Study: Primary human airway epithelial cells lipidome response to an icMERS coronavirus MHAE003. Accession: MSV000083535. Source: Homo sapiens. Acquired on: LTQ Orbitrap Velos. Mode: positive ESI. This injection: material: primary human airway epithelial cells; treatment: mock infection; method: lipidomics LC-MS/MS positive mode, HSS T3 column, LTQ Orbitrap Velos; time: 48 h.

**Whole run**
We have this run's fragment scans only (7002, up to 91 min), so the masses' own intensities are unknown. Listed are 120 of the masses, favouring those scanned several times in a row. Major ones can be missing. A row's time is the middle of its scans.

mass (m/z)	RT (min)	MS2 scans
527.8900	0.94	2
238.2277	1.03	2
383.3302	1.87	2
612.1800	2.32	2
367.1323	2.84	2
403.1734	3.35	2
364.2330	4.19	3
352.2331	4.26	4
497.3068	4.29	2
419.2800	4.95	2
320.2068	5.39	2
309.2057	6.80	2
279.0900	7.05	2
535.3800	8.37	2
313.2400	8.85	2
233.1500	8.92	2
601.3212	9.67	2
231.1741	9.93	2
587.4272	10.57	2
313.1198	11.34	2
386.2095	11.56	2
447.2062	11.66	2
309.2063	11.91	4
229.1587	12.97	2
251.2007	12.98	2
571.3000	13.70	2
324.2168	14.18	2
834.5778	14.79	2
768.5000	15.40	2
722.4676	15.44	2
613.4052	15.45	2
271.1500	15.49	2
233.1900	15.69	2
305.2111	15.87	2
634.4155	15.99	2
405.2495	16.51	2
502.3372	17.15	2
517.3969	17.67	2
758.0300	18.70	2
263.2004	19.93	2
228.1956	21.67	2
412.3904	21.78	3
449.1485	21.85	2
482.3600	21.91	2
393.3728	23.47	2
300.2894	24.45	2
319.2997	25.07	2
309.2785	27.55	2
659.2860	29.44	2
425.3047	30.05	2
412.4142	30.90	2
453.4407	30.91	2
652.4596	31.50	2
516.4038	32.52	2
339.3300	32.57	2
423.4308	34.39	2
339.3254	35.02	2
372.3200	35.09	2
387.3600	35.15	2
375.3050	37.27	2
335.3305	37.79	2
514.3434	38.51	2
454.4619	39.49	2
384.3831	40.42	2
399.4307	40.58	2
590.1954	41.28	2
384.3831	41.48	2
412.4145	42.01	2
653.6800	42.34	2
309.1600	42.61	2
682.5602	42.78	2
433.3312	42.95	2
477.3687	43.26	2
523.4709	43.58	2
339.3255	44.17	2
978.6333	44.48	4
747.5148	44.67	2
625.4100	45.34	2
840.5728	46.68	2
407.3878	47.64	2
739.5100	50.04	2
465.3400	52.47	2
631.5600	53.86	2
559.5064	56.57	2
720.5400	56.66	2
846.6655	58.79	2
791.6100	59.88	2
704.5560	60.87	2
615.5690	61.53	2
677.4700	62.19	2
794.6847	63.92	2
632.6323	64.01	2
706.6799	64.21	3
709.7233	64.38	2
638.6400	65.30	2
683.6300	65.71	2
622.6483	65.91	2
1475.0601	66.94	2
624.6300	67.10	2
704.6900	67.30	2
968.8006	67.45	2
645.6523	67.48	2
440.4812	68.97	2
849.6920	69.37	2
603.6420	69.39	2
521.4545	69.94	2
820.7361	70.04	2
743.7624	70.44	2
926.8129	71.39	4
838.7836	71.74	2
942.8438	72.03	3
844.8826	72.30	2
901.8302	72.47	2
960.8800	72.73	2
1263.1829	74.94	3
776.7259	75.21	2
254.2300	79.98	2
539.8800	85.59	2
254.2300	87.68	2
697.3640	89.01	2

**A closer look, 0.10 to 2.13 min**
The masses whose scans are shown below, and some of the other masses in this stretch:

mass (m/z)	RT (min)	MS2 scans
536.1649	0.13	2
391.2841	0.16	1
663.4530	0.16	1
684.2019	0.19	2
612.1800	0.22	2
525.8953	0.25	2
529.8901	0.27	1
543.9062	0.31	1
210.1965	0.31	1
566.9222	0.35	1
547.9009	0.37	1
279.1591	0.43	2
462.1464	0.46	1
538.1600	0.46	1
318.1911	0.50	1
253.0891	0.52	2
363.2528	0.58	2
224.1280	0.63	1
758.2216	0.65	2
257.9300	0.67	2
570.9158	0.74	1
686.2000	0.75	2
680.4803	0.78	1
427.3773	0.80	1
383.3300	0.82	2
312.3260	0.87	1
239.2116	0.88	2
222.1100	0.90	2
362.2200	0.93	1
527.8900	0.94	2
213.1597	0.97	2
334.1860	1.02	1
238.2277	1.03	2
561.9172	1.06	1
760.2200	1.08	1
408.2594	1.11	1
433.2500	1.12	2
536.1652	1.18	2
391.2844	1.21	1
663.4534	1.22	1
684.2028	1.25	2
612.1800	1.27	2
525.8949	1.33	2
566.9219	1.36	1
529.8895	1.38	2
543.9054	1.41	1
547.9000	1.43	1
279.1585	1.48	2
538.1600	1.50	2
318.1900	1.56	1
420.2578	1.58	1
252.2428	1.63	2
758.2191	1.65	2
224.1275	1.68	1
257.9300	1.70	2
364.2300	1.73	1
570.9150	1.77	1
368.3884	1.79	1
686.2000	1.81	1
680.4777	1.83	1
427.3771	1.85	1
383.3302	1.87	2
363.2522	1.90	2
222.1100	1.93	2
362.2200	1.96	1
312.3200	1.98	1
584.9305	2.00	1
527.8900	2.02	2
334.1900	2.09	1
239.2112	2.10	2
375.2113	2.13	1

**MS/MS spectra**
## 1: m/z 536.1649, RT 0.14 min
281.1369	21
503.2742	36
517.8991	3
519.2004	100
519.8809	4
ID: Tentative composition C26H26F4N3O3S+. A better scan would help confirm this. Much of the strong signal is not assigned to this ion.

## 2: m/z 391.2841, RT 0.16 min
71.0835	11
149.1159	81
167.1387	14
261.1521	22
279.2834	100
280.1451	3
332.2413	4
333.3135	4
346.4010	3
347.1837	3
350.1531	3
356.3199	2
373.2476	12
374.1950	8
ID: Tentative composition C24H39O4+. Much of the strong signal is not assigned to this ion.

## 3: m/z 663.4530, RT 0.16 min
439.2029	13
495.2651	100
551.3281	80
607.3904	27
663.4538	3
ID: Likely Tris(2,4-di-tert-butylphenyl)phosphate, CC(C)(C)c1ccc(OP(=O)(Oc2ccc(C(C)(C)C)cc2C(C)(C)C)Oc2ccc(C(C)(C)C)cc2C(C)(C)C)c(C(C)(C)C)c1 (C42H63O4P, [M+H]+).
Chance of each structure for C42H63O4P [M+H]+:
  80% Tris(2,4-di-tert-butylphenyl)phosphate, CC(C)(C)c1ccc(OP(=O)(Oc2ccc(C(C)(C)C)cc2C(C)(C)C)Oc2ccc(C(C)(C)C)cc2C(C)(C)C)c(C(C)(C)C)c1
  4% tris(3,5-ditert-butylphenyl) phosphate, CC(C)(C)c1cc(OP(=O)(Oc2cc(C(C)(C)C)cc(C(C)(C)C)c2)Oc2cc(C(C)(C)C)cc(C(C)(C)C)c2)cc(C(C)(C)C)c1
  16% something else
Peaks:
  439.2029 = C26H32O4P+
  495.2651 = C30H40O4P+ (loss of C12H24)
  551.3281 = C34H48O4P+ (loss of C8H16)
  607.3904 = C38H56O4P+ (loss of C4H8)
  663.4538 = precursor

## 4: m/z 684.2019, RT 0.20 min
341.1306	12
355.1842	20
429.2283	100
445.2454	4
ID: Reads as siloxane background ion. A better scan would help confirm this.

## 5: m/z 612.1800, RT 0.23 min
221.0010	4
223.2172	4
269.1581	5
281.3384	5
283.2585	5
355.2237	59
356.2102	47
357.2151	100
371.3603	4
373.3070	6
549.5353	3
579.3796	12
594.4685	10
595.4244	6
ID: Reads as siloxane background ion. A better scan would help confirm this.

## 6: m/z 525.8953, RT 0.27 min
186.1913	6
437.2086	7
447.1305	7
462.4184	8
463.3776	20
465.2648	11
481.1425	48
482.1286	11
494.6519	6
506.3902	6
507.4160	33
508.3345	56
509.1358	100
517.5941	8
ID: Reads as inorganic or metal-containing ion. A better scan would help confirm this.

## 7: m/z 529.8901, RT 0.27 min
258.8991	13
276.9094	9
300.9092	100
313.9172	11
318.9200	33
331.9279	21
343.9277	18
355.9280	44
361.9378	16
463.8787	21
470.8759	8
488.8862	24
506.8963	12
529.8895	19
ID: Reads as inorganic or metal-containing ion.

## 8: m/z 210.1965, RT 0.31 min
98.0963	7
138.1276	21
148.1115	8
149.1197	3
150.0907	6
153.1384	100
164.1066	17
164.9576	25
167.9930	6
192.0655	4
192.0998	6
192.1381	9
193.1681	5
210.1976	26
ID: Ion C12H24N3+, likely [M+H]+ of C12H23N3; structure open. A better scan would help confirm this.
Peaks:
  98.0963 = C6H12N+ (loss of C6H12N2)
  138.1276 = C9H16N+ (loss of C3H8N2)
  153.1384 = C9H17N2+ (loss of C3H7N)
  210.1976 = precursor

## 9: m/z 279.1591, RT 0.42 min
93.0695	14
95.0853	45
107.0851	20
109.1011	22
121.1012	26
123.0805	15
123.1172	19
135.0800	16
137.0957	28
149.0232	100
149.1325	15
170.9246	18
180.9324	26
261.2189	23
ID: Ion C16H23O4+, likely [M+H]+ of C16H22O4; structure open. Class: Benzene and substituted derivatives.
Peaks:
  93.0695 = C7H9+ (loss of C9H14O4)
  95.0853 = C7H11+ (loss of C9H12O4)
  107.0851 = C8H11+ (loss of C8H12O4)
  109.1011 = C8H13+ (loss of C8H10O4)
  121.1012 = C9H13+ (loss of C7H10O4)
  123.0805 = C8H11O+ (loss of C8H12O3)
  123.1172 = C9H15+ (loss of C7H8O4)
  135.0800 = C9H11O+ (loss of C7H12O3)
  137.0957 = C9H13O+ (loss of C7H10O3)
  149.0232 = C8H5O3+ (loss of C8H18O)
  149.1325 = C11H17+ (loss of C5H6O4)

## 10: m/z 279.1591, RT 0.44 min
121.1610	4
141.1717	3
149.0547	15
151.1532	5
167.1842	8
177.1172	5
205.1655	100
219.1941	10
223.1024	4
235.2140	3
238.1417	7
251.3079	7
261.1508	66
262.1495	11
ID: Tentative composition C16H23O4+. Much of the strong signal is not assigned to this ion.

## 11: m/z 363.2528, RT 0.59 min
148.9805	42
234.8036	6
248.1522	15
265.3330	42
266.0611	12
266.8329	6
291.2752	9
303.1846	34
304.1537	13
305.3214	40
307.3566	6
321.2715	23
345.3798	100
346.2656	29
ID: Composition C22H35O4+; not identified further. A better scan would help confirm this. Much of the strong signal is not assigned to this ion.

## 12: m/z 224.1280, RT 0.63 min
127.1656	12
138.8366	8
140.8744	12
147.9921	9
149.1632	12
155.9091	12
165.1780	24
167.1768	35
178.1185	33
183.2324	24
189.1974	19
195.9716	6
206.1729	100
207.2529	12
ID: Composition C12H18NO3+; not identified further. A better scan would help confirm this. Much of the strong signal is not assigned to this ion.

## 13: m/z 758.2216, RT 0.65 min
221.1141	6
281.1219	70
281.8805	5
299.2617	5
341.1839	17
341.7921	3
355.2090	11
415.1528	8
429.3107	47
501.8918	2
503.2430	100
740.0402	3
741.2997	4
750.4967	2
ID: Reads as siloxane background ion. A better scan would help confirm this.

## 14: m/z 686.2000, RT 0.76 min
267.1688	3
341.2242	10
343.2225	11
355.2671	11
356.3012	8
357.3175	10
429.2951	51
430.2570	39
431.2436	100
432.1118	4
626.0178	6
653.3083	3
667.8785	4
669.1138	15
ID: Reads as siloxane background ion. A better scan would help confirm this.

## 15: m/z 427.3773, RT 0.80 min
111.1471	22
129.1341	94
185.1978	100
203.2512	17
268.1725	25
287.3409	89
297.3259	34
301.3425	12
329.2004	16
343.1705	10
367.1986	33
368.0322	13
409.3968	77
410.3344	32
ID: Tentative composition C26H51O4+. A better scan would help confirm this. Much of the strong signal is not assigned to this ion.

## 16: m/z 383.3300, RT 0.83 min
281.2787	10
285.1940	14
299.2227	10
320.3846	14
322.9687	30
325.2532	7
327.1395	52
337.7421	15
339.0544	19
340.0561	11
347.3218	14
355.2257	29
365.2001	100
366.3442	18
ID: Tentative composition C27H43O+. A better scan would help confirm this. Much of the strong signal is not assigned to this ion.

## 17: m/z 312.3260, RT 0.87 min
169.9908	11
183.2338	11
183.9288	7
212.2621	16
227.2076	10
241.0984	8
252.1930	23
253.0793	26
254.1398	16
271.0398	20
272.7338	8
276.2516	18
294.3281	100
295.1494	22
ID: Tentative composition C20H42NO+. A better scan would help confirm this.

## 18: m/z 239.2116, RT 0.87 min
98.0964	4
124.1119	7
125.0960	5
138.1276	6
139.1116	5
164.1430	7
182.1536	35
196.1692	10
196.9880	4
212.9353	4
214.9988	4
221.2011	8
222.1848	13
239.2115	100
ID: Composition C14H27N2O+; not identified further.
Peaks:
  98.0964 = C6H12N+ (loss of C8H15NO)
  124.1119 = C8H14N+ (loss of C6H13NO)
  125.0960 = C8H13O+ (loss of C6H14N2)
  138.1276 = C9H16N+ (loss of C5H11NO)
  139.1116 = C9H15O+ (loss of C5H12N2)
  164.1430 = C11H18N+ (loss of C3H9NO)
  182.1536 = C11H20NO+ (loss of C3H7N)
  196.1692 = C12H22NO+ (loss of C2H5N)
  221.2011 = C14H25N2+ (loss of H2O)
  222.1848 = C14H24NO+ (loss of NH3)
  239.2115 = precursor

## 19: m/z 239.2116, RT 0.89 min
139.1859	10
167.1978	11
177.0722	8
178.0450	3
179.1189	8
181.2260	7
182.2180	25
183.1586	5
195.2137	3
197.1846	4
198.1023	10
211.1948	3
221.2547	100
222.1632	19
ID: Composition C14H27N2O+; not identified further. A better scan would help confirm this. Much of the strong signal is not assigned to this ion.

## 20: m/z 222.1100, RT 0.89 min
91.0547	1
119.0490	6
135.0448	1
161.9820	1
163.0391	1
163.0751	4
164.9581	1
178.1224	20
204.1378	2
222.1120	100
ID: Ion C12H16NO3+, likely [M+H]+ of C12H15NO3; structure open.
Peaks:
  119.0490 = C8H7O+ (loss of C4H9NO2)
  163.0391 = C9H7O3+ (loss of C3H9N)
  163.0751 = C10H11O2+ (loss of C2H5NO)
  178.1224 = C11H16NO+ (loss of CO2)
  222.1120 = precursor

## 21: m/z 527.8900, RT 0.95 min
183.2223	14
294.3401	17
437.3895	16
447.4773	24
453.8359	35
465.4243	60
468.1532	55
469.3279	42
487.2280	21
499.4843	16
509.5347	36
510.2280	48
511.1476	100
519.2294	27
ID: Reads as inorganic or metal-containing ion. A better scan would help confirm this.

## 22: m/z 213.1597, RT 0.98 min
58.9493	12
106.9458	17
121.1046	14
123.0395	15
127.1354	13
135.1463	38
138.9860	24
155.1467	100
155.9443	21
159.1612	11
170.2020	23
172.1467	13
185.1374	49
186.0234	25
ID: Composition C11H21N2O2+; not identified further. A better scan would help confirm this. Much of the strong signal is not assigned to this ion.

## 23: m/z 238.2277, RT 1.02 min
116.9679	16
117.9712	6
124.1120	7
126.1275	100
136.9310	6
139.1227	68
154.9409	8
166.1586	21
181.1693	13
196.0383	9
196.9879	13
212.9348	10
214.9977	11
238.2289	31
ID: Tentative composition C14H28N3+.
Peaks:
  124.1120 = C8H14N+ (loss of C6H14N2)
  126.1275 = C8H16N+ (loss of C6H12N2)
  139.1227 = C8H15N2+ (loss of C6H13N)
  166.1586 = C11H20N+ (loss of C3H8N2)
  181.1693 = C11H21N2+ (loss of C3H7N)
  238.2289 = precursor

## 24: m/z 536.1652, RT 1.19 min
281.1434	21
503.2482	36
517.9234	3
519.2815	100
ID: Reads as siloxane background ion. A better scan would help confirm this.

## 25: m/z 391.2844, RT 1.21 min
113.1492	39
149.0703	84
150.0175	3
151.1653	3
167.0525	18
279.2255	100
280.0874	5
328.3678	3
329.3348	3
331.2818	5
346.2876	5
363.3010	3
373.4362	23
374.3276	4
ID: Tentative composition C24H39O4+. A better scan would help confirm this. Much of the strong signal is not assigned to this ion.

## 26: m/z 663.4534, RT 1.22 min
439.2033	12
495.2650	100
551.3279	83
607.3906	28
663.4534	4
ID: Likely Tris(2,4-di-tert-butylphenyl)phosphate, CC(C)(C)c1ccc(OP(=O)(Oc2ccc(C(C)(C)C)cc2C(C)(C)C)Oc2ccc(C(C)(C)C)cc2C(C)(C)C)c(C(C)(C)C)c1 (C42H63O4P, [M+H]+).
Chance of each structure for C42H63O4P [M+H]+:
  80% Tris(2,4-di-tert-butylphenyl)phosphate, CC(C)(C)c1ccc(OP(=O)(Oc2ccc(C(C)(C)C)cc2C(C)(C)C)Oc2ccc(C(C)(C)C)cc2C(C)(C)C)c(C(C)(C)C)c1
  4% tris(3,5-ditert-butylphenyl) phosphate, CC(C)(C)c1cc(OP(=O)(Oc2cc(C(C)(C)C)cc(C(C)(C)C)c2)Oc2cc(C(C)(C)C)cc(C(C)(C)C)c2)cc(C(C)(C)C)c1
  16% something else
Peaks:
  439.2033 = C26H32O4P+
  495.2650 = C30H40O4P+ (loss of C12H24)
  551.3279 = C34H48O4P+ (loss of C8H16)
  607.3906 = C38H56O4P+ (loss of C4H8)
  663.4534 = precursor

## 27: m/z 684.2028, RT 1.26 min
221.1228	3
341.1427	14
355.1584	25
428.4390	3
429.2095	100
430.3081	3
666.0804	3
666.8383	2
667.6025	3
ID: Reads as siloxane background ion. A better scan would help confirm this.

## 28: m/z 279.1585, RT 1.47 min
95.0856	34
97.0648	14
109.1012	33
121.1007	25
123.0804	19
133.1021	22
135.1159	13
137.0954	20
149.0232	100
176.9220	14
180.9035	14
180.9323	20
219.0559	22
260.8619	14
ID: Ion C16H23O4+, likely [M+H]+ of C16H22O4; structure open.
Chance of each structure for C16H22O4 [M+H]+:
  11% Dibutyl phthalate, CCCCOC(=O)c1ccccc1C(=O)OCCCC
  89% something else
Peaks:
  95.0856 = C7H11+ (loss of C9H12O4)
  97.0648 = C6H9O+ (loss of C10H14O3)
  109.1012 = C8H13+ (loss of C8H10O4)
  121.1007 = C9H13+ (loss of C7H10O4)
  123.0804 = C8H11O+ (loss of C8H12O3)
  133.1021 = C10H13+ (loss of C6H10O4)
  135.1159 = C10H15+ (loss of C6H8O4)
  137.0954 = C9H13O+ (loss of C7H10O3)
  149.0232 = C8H5O3+ (loss of C8H18O)

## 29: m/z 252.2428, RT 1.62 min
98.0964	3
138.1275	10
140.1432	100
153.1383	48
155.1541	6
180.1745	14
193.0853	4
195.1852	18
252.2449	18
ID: Ion C15H30N3+, likely [M+H]+ of C15H29N3; structure open.
Peaks:
  138.1275 = C9H16N+ (loss of C6H14N2)
  140.1432 = C9H18N+ (loss of C6H12N2)
  153.1383 = C9H17N2+ (loss of C6H13N)
  155.1541 = C9H19N2+ (loss of C6H11N)
  180.1745 = C12H22N+ (loss of C3H8N2)
  195.1852 = C12H23N2+ (loss of C3H7N)
  252.2449 = precursor

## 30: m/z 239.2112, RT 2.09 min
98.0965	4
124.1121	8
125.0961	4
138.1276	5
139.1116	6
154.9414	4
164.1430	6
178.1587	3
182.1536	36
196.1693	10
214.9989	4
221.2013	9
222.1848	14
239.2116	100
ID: Composition C14H27N2O+; not identified further.
Peaks:
  98.0965 = C6H12N+ (loss of C8H15NO)
  124.1121 = C8H14N+ (loss of C6H13NO)
  125.0961 = C8H13O+ (loss of C6H14N2)
  138.1276 = C9H16N+ (loss of C5H11NO)
  139.1116 = C9H15O+ (loss of C5H12N2)
  164.1430 = C11H18N+ (loss of C3H9NO)
  178.1587 = C12H20N+ (loss of C2H7NO)
  182.1536 = C11H20NO+ (loss of C3H7N)
  196.1693 = C12H22NO+ (loss of C2H5N)
  221.2013 = C14H25N2+ (loss of H2O)
  222.1848 = C14H24NO+ (loss of NH3)
  239.2116 = precursor

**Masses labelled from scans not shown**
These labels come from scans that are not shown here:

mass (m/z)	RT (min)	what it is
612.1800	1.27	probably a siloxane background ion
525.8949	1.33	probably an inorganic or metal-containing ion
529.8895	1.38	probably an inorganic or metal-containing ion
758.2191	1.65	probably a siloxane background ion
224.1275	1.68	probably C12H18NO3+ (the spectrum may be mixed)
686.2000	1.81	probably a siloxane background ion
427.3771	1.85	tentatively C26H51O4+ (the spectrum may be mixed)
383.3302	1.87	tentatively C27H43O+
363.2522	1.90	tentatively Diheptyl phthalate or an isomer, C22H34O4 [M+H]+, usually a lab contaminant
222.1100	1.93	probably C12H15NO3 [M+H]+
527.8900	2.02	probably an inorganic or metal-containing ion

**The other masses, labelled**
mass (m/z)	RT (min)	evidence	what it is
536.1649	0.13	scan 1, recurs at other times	tentatively C26H26F4N3O3S+ (the spectrum may be mixed) (perhaps background, or a peak's tail)
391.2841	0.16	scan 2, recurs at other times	tentatively C24H39O4+ (the spectrum may be mixed) (perhaps background, or a peak's tail)
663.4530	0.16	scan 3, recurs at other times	likely Tris(2,4-di-tert-butylphenyl)phosphate, C42H63O4P [M+H]+, usually a lab contaminant (perhaps background, or a peak's tail)
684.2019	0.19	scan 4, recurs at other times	probably a siloxane background ion (perhaps background, or a peak's tail)
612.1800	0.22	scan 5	probably a siloxane background ion
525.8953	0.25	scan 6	probably an inorganic or metal-containing ion
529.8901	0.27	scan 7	probably an inorganic or metal-containing ion
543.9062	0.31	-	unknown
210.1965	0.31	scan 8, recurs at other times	probably C12H23N3 [M+H]+ (perhaps background, or a peak's tail)
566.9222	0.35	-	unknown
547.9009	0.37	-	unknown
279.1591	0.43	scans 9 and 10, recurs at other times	probably C16H22O4 [M+H]+ (perhaps background, or a peak's tail)
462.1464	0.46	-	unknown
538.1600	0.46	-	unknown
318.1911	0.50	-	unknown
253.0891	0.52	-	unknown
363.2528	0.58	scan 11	probably C22H35O4+ (the spectrum may be mixed)
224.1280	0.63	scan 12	probably C12H18NO3+ (the spectrum may be mixed)
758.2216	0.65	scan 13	probably a siloxane background ion
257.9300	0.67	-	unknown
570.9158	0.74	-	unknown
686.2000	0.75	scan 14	probably a siloxane background ion
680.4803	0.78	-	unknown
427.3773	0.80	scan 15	tentatively C26H51O4+ (the spectrum may be mixed)
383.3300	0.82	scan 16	tentatively C27H43O+ (the spectrum may be mixed)
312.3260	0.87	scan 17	tentatively C20H42NO+
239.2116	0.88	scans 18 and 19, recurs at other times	C14H27N2O+ (perhaps background, or a peak's tail)
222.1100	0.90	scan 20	probably C12H15NO3 [M+H]+
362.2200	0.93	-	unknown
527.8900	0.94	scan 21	probably an inorganic or metal-containing ion
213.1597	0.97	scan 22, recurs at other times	probably C11H21N2O2+ (the spectrum may be mixed) (perhaps background, or a peak's tail)
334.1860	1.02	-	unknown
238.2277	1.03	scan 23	tentatively C14H28N3+
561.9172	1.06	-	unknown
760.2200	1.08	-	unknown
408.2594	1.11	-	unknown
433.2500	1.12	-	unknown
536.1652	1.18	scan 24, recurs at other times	probably a siloxane background ion (perhaps background, or a peak's tail)
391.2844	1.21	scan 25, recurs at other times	tentatively C24H39O4+ (the spectrum may be mixed) (perhaps background, or a peak's tail)
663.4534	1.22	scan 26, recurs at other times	likely Tris(2,4-di-tert-butylphenyl)phosphate, C42H63O4P [M+H]+, usually a lab contaminant (perhaps background, or a peak's tail)
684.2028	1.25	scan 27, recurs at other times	probably a siloxane background ion (perhaps background, or a peak's tail)
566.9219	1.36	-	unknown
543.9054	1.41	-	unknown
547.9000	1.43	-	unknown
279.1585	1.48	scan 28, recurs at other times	probably C16H22O4 [M+H]+ (perhaps background, or a peak's tail)
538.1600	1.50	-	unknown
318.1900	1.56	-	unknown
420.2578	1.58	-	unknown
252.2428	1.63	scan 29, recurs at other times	probably C15H29N3 [M+H]+ (perhaps background, or a peak's tail)
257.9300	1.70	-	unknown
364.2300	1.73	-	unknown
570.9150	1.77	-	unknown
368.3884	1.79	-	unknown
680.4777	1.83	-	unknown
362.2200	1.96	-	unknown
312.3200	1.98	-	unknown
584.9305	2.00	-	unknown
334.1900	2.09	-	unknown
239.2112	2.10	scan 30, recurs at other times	C14H27N2O+ (perhaps background, or a peak's tail)
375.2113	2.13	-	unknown